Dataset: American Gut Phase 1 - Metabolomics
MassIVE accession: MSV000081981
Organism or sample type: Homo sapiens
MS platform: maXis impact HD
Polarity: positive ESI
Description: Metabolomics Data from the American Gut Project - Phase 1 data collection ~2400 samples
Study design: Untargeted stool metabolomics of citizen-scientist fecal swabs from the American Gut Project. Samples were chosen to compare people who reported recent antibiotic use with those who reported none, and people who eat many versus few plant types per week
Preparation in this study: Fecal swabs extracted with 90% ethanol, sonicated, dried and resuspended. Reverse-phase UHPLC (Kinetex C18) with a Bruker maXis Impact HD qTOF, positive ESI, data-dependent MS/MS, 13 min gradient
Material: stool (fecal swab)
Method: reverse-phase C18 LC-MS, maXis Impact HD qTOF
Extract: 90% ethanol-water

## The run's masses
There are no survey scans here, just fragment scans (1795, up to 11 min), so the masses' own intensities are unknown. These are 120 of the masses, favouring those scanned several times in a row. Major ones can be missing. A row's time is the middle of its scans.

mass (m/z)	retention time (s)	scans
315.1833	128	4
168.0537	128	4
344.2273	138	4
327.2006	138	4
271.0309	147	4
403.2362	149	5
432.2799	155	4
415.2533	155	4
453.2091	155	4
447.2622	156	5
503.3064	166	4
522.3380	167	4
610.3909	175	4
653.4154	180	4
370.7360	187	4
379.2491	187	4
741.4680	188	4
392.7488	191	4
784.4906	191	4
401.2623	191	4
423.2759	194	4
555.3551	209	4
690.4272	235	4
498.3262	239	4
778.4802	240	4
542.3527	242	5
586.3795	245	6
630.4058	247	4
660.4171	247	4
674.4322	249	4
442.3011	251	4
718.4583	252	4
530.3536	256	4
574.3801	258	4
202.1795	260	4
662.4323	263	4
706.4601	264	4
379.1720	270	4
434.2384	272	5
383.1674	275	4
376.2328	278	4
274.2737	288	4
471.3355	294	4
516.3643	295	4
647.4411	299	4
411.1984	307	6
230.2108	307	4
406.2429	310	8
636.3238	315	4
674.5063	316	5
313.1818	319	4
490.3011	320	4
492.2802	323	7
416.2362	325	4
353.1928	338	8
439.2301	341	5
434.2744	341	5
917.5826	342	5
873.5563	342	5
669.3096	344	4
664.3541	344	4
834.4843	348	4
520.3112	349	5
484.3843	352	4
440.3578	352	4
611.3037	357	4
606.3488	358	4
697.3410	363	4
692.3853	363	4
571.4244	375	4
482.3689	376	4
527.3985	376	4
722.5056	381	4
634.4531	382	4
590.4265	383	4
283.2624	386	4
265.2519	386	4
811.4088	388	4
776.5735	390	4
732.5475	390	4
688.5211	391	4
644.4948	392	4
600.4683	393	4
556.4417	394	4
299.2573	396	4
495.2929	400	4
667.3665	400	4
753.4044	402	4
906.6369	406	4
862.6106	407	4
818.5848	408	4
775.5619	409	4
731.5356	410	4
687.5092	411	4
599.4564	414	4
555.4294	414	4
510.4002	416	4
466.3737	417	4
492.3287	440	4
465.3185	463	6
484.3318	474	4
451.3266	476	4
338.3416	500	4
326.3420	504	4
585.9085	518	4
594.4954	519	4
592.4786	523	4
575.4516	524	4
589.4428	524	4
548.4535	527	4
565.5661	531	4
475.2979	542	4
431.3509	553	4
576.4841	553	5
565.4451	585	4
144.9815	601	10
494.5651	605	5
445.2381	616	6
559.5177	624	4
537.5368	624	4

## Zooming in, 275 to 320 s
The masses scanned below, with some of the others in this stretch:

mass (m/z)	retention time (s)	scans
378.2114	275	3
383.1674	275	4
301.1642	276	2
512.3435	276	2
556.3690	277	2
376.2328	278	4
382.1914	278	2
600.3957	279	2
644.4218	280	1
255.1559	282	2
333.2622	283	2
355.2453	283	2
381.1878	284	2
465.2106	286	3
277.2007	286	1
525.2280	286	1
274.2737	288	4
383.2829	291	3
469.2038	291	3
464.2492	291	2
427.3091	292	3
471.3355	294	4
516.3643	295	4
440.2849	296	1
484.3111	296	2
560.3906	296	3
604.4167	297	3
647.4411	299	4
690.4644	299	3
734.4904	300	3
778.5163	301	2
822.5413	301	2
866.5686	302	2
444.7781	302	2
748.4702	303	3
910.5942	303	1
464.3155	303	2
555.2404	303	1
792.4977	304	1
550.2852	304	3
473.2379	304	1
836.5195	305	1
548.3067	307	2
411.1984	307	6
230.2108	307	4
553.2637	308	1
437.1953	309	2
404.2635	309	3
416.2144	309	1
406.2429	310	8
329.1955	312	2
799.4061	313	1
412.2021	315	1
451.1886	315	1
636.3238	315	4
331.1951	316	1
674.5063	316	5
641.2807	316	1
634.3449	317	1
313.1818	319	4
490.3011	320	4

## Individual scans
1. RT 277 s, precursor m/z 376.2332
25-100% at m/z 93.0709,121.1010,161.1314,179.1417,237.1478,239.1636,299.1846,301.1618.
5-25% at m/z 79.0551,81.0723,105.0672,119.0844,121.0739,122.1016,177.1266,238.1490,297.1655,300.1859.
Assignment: C18H34NO7+; most likely C18H30O7 as [M+NH4]+. No structure assigned. Estimated probability 0.96.
Fragment ions: m/z 119.0844 C9H11+; m/z 121.1010 C9H13+; m/z 161.1314 C12H17+; m/z 177.1266 C12H17O+; m/z 179.1417 C12H19O+ (loss of C6H15NO6); m/z 239.1636 C14H23O3+ (loss of C4H11NO4); m/z 299.1846 C16H27O5+ (loss of C2H7NO2)

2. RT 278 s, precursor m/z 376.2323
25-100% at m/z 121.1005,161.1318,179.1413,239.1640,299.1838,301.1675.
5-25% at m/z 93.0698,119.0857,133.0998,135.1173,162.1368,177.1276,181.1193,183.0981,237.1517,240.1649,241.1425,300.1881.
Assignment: C18H34NO7+; most likely C18H30O7 as [M+NH4]+. No structure assigned. Estimated probability 0.98.
Fragment ions: m/z 93.0698 C7H9+; m/z 119.0857 C9H11+; m/z 121.1005 C9H13+; m/z 135.1173 C10H15+; m/z 161.1318 C12H17+; m/z 177.1276 C12H17O+; m/z 239.1640 C14H23O3+ (loss of C4H11NO4); m/z 241.1425 C13H21O4+ (loss of C5H13NO3); m/z 299.1838 C16H27O5+ (loss of C2H7NO2)

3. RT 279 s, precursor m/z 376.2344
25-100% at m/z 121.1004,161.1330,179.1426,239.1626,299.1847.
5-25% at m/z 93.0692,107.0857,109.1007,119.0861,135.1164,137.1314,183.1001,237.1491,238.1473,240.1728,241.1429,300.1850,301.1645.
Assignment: C18H34NO7+; most likely C18H30O7 as [M+NH4]+. No structure assigned. Estimated probability 0.96.
Fragment ions: m/z 93.0692 C7H9+; m/z 107.0857 C8H11+; m/z 109.1007 C8H13+; m/z 119.0861 C9H11+; m/z 121.1004 C9H13+; m/z 135.1164 C10H15+; m/z 137.1314 C10H17+; m/z 161.1330 C12H17+; m/z 179.1426 C12H19O+ (loss of C6H15NO6); m/z 239.1626 C14H23O3+ (loss of C4H11NO4); m/z 240.1728 C17H22N+; m/z 241.1429 C13H21O4+ (loss of C5H13NO3); m/z 299.1847 C16H27O5+ (loss of C2H7NO2); m/z 301.1645 C15H25O6+ (loss of C3H9NO)

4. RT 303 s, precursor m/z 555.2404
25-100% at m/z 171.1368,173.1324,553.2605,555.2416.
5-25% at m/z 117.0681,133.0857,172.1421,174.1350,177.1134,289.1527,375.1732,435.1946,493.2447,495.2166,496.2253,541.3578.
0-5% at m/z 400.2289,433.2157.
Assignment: Best ion formula, uncertain: C25H40NaO12+. A better scan would help confirm this. Estimated probability 0.72.
Fragment ions: m/z 133.0857 C6H13O3+; m/z 171.1368 C10H19O2+; m/z 173.1324 C13H17+; m/z 495.2166 C23H36NaO10+ (loss of C2H4O2); m/z 496.2253 C23H37NaO10+•; m/z 555.2416 precursor

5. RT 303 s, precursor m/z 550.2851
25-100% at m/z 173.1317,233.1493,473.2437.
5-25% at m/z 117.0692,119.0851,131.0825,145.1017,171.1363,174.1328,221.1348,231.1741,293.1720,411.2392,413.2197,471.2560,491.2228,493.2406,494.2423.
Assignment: Best ion formula, uncertain: C25H44NO12+. A better scan would help confirm this. Estimated probability 0.88.
Fragment ions: m/z 117.0692 C9H9+; m/z 119.0851 C9H11+; m/z 145.1017 C11H13+; m/z 173.1317 C13H17+; m/z 231.1741 C16H23O+; m/z 411.2392 C22H35O7+ (loss of C3H9NO5); m/z 471.2560 C24H39O9+ (loss of CH5NO3)

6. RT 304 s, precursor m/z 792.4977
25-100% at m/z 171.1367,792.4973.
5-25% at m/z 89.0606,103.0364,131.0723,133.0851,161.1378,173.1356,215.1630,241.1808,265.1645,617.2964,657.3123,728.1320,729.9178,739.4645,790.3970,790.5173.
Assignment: C36H74NO17+; most likely C36H70O17 as [M+NH4]+. No structure assigned. Estimated probability 0.86. Likely class: Carboxylic acids and derivatives. A better scan would help confirm this.
Fragment ions: m/z 133.0851 C6H13O3+; m/z 171.1367 C10H19O2+; m/z 215.1630 C12H23O3+; m/z 241.1808 C14H25O3+; m/z 265.1645 C12H25O6+; m/z 792.4973 precursor

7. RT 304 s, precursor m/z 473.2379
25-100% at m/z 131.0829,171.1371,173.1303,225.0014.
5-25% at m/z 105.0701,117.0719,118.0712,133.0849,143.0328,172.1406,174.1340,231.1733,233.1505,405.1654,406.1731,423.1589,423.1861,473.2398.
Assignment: Best ion formula, uncertain: C23H37O10+. A better scan would help confirm this. Much of the strong signal is not assigned to this ion.

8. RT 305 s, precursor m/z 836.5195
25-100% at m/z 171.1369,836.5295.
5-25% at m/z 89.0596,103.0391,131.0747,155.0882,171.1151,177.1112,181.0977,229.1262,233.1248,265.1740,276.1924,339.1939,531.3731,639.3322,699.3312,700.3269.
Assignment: By mass alone: 103.0391 C4H7O3+, 89.0596 C4H9O2+.

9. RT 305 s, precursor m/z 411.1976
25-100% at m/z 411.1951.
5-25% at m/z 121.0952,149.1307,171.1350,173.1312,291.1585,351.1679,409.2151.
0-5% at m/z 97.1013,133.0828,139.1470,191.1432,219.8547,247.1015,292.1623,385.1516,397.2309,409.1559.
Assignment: By mass alone: 139.1470 C10H19+, 97.1013 C7H13+.

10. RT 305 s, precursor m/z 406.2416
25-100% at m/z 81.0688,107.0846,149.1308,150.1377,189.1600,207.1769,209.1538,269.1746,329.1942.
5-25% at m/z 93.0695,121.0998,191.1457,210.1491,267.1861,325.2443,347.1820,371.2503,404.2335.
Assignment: Best ion formula, uncertain: C19H36NO8+. A better scan would help confirm this.

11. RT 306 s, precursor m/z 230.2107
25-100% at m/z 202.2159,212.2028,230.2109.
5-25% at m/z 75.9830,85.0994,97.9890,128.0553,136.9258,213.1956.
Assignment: Composition C13H28NO2+; not identified further. A better scan would help confirm this.

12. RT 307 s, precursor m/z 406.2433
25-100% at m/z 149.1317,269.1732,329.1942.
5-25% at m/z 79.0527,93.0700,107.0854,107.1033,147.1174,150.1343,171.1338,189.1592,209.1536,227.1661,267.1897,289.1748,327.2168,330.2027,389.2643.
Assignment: C19H36NO8+; most likely C19H32O8 as [M+NH4]+. No structure assigned. Estimated probability 0.94. Likely class: Carboxylic acids and derivatives.
Fragment ions: m/z 93.0700 C7H9+; m/z 107.0854 C8H11+; m/z 147.1174 C11H15+; m/z 149.1317 C11H17+; m/z 209.1536 C13H21O2+ (loss of C6H15NO6); m/z 269.1732 C15H25O4+ (loss of C4H11NO4); m/z 327.2168 C18H31O5+ (loss of CH5NO3); m/z 329.1942 C17H29O6+ (loss of C2H7NO2)

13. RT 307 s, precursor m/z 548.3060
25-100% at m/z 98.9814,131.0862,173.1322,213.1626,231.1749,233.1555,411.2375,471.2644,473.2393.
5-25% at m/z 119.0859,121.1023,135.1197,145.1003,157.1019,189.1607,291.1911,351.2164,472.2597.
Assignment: Best ion formula, uncertain: C26H46NO11+. A better scan would help confirm this. Estimated probability 0.73.
Fragment ions: m/z 119.0859 C9H11+; m/z 131.0862 C10H11+; m/z 145.1003 C11H13+; m/z 173.1322 C13H17+; m/z 213.1626 C16H21+; m/z 231.1749 C16H23O+; m/z 351.2164 C20H31O5+ (loss of C6H15NO6); m/z 411.2375 C22H35O7+ (loss of C4H11NO4); m/z 473.2393 C23H37O10+ (loss of C3H9NO)

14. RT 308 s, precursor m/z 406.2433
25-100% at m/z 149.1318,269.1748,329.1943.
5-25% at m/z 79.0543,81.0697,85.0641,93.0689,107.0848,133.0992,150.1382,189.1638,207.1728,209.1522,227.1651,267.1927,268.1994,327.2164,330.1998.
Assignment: C19H36NO8+; most likely C19H32O8 as [M+NH4]+. No structure assigned. Estimated probability 0.93. Likely class: Carboxylic acids and derivatives.
Fragment ions: m/z 79.0543 C6H7+; m/z 81.0697 C6H9+; m/z 85.0641 C5H9O+; m/z 93.0689 C7H9+; m/z 107.0848 C8H11+; m/z 149.1318 C11H17+; m/z 189.1638 C14H21+; m/z 207.1728 C14H23O+ (loss of C5H13NO7); m/z 209.1522 C13H21O2+ (loss of C6H15NO6); m/z 227.1651 C13H23O3+ (loss of C6H13NO5); m/z 269.1748 C15H25O4+ (loss of C4H11NO4); m/z 327.2164 C18H31O5+ (loss of CH5NO3); m/z 329.1943 C17H29O6+ (loss of C2H7NO2)

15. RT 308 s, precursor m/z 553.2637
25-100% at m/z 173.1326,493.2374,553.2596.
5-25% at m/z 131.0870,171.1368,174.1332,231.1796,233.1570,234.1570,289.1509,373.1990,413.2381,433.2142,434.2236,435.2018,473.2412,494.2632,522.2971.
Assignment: Composition C26H42NaO11+; not identified further. A better scan would help confirm this.

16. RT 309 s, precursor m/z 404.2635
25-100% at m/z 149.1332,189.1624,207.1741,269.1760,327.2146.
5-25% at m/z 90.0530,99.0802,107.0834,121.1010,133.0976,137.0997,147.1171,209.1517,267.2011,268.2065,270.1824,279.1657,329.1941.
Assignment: Composition C20H38NO7+; not identified further. Estimated probability 0.99.
Fragment ions: m/z 99.0802 C6H11O+; m/z 121.1010 C9H13+; m/z 147.1171 C11H15+; m/z 189.1624 C14H21+; m/z 207.1741 C14H23O+ (loss of C6H15NO6); m/z 269.1760 C18H23NO+•; m/z 327.2146 C18H31O5+ (loss of C2H7NO2); m/z 329.1941 C17H29O6+ (loss of C3H9NO)

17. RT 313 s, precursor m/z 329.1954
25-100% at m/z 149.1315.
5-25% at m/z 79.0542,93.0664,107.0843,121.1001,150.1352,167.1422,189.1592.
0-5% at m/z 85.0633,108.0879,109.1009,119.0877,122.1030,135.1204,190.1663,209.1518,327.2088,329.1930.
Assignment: Composition C17H29O6+; not identified further. A better scan would help confirm this. Estimated probability 0.91.
Fragment ions: m/z 79.0542 C6H7+; m/z 107.0843 C8H11+; m/z 121.1001 C9H13+; m/z 149.1315 C11H17+ (loss of C6H12O6); m/z 167.1422 C11H19O+ (loss of C6H10O5); m/z 329.1930 precursor

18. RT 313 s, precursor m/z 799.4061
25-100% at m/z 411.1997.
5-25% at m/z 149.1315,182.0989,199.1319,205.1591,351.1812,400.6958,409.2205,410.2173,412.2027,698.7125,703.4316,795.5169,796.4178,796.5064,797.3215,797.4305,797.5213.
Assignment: Appears at about the same time as scan 12, and together they fit one molecule, C19H32O8, as [M+NH4]+ there and [2M+Na]+ here. The ion is then C38H64NaO16+.
Fragment ions: m/z 149.1315 C11H17+; m/z 199.1319 C11H19O3+; m/z 205.1591 C14H21O+; m/z 351.1812 C19H27O6+

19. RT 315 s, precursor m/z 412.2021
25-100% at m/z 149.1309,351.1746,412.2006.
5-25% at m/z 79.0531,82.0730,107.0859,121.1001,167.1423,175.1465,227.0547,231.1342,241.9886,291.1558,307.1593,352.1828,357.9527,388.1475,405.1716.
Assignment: Best ion formula, uncertain: C19H32NaO8+. The selected precursor is its M+1 isotope peak.

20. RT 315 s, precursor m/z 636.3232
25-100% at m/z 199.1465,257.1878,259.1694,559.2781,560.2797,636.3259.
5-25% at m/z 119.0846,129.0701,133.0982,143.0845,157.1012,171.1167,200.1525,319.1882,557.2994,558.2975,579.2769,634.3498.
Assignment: Best ion formula, uncertain: C29H50NO14+. This ion alone may not settle the call. Estimated probability 0.63.
Fragment ions: m/z 119.0846 C9H11+; m/z 129.0701 C10H9+; m/z 143.0845 C11H11+; m/z 157.1012 C12H13+; m/z 171.1167 C13H15+; m/z 199.1465 C15H19+; m/z 259.1694 C17H23O2+; m/z 319.1882 C19H27O4+; m/z 636.3259 precursor

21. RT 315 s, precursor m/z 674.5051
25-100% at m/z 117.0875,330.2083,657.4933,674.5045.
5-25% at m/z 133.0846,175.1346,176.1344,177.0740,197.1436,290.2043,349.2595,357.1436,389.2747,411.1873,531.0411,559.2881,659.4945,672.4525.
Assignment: Best ion formula, uncertain: C33H72NO12+. A better scan would help confirm this.

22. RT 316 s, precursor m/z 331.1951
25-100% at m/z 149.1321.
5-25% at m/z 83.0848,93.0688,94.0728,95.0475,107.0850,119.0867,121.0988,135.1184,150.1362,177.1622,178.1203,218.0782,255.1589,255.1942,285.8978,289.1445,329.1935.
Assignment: By mass alone: 149.1321 C11H17+, 107.0850 C8H11+, 83.0848 C6H11+.

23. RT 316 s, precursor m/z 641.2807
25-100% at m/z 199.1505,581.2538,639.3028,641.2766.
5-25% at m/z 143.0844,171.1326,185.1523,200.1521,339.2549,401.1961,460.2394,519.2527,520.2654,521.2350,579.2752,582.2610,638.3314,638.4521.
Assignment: Best ion formula, uncertain: C29H46NaO14+. A better scan would help confirm this.

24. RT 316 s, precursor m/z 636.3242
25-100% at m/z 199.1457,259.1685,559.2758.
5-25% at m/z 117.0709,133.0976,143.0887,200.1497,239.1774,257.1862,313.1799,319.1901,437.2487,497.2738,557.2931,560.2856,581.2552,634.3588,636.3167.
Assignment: Best ion formula, uncertain: C29H50NO14+. This ion alone may not settle the call.

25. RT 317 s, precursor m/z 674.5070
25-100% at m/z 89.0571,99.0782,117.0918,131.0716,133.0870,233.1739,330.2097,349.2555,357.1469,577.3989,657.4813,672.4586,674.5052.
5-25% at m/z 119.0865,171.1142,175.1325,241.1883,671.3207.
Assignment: Best ion formula, uncertain: C33H72NO12+. A better scan would help confirm this.

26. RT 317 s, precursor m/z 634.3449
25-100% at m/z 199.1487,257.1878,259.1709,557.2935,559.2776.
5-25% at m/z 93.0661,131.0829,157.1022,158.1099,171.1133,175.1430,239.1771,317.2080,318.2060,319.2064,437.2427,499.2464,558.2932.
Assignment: Best ion formula, uncertain: C30H52NO13+. This ion alone may not settle the call.

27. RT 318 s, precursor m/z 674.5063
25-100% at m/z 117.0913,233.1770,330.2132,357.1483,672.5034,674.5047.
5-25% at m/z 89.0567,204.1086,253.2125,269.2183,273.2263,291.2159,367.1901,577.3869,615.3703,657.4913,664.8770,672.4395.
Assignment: Best ion formula, uncertain: C33H72NO12+. A better scan would help confirm this. Much of the strong signal is not assigned to this ion.

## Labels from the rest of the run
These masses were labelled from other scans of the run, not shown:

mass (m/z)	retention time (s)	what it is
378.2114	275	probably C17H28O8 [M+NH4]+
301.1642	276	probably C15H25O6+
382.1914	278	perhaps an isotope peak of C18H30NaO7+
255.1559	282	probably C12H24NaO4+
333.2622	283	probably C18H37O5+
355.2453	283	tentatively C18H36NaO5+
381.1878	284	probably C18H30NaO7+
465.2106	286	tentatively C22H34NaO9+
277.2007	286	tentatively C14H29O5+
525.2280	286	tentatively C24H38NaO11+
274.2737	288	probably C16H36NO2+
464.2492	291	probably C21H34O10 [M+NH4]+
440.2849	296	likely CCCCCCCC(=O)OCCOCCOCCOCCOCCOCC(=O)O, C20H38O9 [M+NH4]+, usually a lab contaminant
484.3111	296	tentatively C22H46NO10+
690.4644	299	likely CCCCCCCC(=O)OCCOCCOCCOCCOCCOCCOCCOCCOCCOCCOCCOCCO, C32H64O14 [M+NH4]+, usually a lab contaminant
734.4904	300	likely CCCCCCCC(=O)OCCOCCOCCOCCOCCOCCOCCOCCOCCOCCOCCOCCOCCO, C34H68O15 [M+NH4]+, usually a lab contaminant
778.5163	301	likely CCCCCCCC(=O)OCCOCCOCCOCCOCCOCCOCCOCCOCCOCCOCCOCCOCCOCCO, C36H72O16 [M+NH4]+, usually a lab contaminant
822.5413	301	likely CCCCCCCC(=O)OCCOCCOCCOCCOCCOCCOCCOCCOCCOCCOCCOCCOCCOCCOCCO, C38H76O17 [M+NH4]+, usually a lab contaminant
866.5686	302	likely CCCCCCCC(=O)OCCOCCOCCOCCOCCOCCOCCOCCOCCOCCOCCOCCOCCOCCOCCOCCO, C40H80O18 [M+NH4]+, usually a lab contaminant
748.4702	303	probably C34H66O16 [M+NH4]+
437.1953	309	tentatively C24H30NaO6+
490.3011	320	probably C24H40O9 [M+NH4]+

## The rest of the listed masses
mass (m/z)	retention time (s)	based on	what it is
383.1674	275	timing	probably [M+Na]+ of the molecule that gives 378.2114 (C17H28O8)
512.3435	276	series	probably a PEG-type polymer or detergent, one of a series with steps of C2H4O
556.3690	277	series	probably a PEG-type polymer or detergent, one of a series with steps of C2H4O
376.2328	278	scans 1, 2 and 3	probably C18H30O7 [M+NH4]+
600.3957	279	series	probably a PEG-type polymer or detergent, one of a series with steps of C2H4O
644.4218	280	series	probably a PEG-type polymer or detergent, one of a series with steps of C2H4O
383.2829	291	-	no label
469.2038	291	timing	probably [M+Na]+ of the molecule that gives 464.2492 (C21H34O10)
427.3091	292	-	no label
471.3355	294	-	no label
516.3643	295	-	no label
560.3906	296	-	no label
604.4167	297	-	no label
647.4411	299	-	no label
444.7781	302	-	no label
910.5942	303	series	probably a PEG-type polymer or detergent, one of a series with steps of C2H4O
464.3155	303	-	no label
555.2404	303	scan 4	tentatively C25H40NaO12+
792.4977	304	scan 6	probably C36H70O17 [M+NH4]+
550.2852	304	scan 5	tentatively C25H44NO12+
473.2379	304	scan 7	tentatively C23H37O10+ (the spectrum may be mixed)
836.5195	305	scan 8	no label
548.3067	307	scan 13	tentatively C26H46NO11+
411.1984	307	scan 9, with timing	probably [M+Na]+ of the molecule that gives 406.2429 (C19H32O8)
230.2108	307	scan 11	probably C13H28NO2+
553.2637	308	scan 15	probably C26H42NaO11+
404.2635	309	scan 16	C20H38NO7+
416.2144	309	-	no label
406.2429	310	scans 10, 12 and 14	probably C19H32O8 [M+NH4]+
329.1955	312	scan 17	probably C17H29O6+
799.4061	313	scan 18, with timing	probably [2M+Na]+ of the molecule that gives 406.2429 (C19H32O8)
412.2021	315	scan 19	perhaps an isotope peak of C19H32NaO8+
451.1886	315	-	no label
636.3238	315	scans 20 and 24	tentatively C29H50NO14+
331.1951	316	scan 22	no label
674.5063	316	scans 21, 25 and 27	tentatively C33H72NO12+
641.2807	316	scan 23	tentatively C29H46NaO14+
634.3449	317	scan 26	tentatively C30H52NO13+
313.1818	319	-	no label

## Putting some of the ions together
- At 275 s, 2 masses probably come from one molecule, C17H28O8: 378.2114 [M+NH4]+ and 383.1674 [M+Na]+.
- At 291 s, 2 masses probably come from one molecule, C21H34O10: 464.2492 [M+NH4]+ and 469.2038 [M+Na]+.
- At 310 s, 3 masses probably come from one molecule, C19H32O8: 406.2429 [M+NH4]+, 411.1984 [M+Na]+ and 799.4061 [2M+Na]+.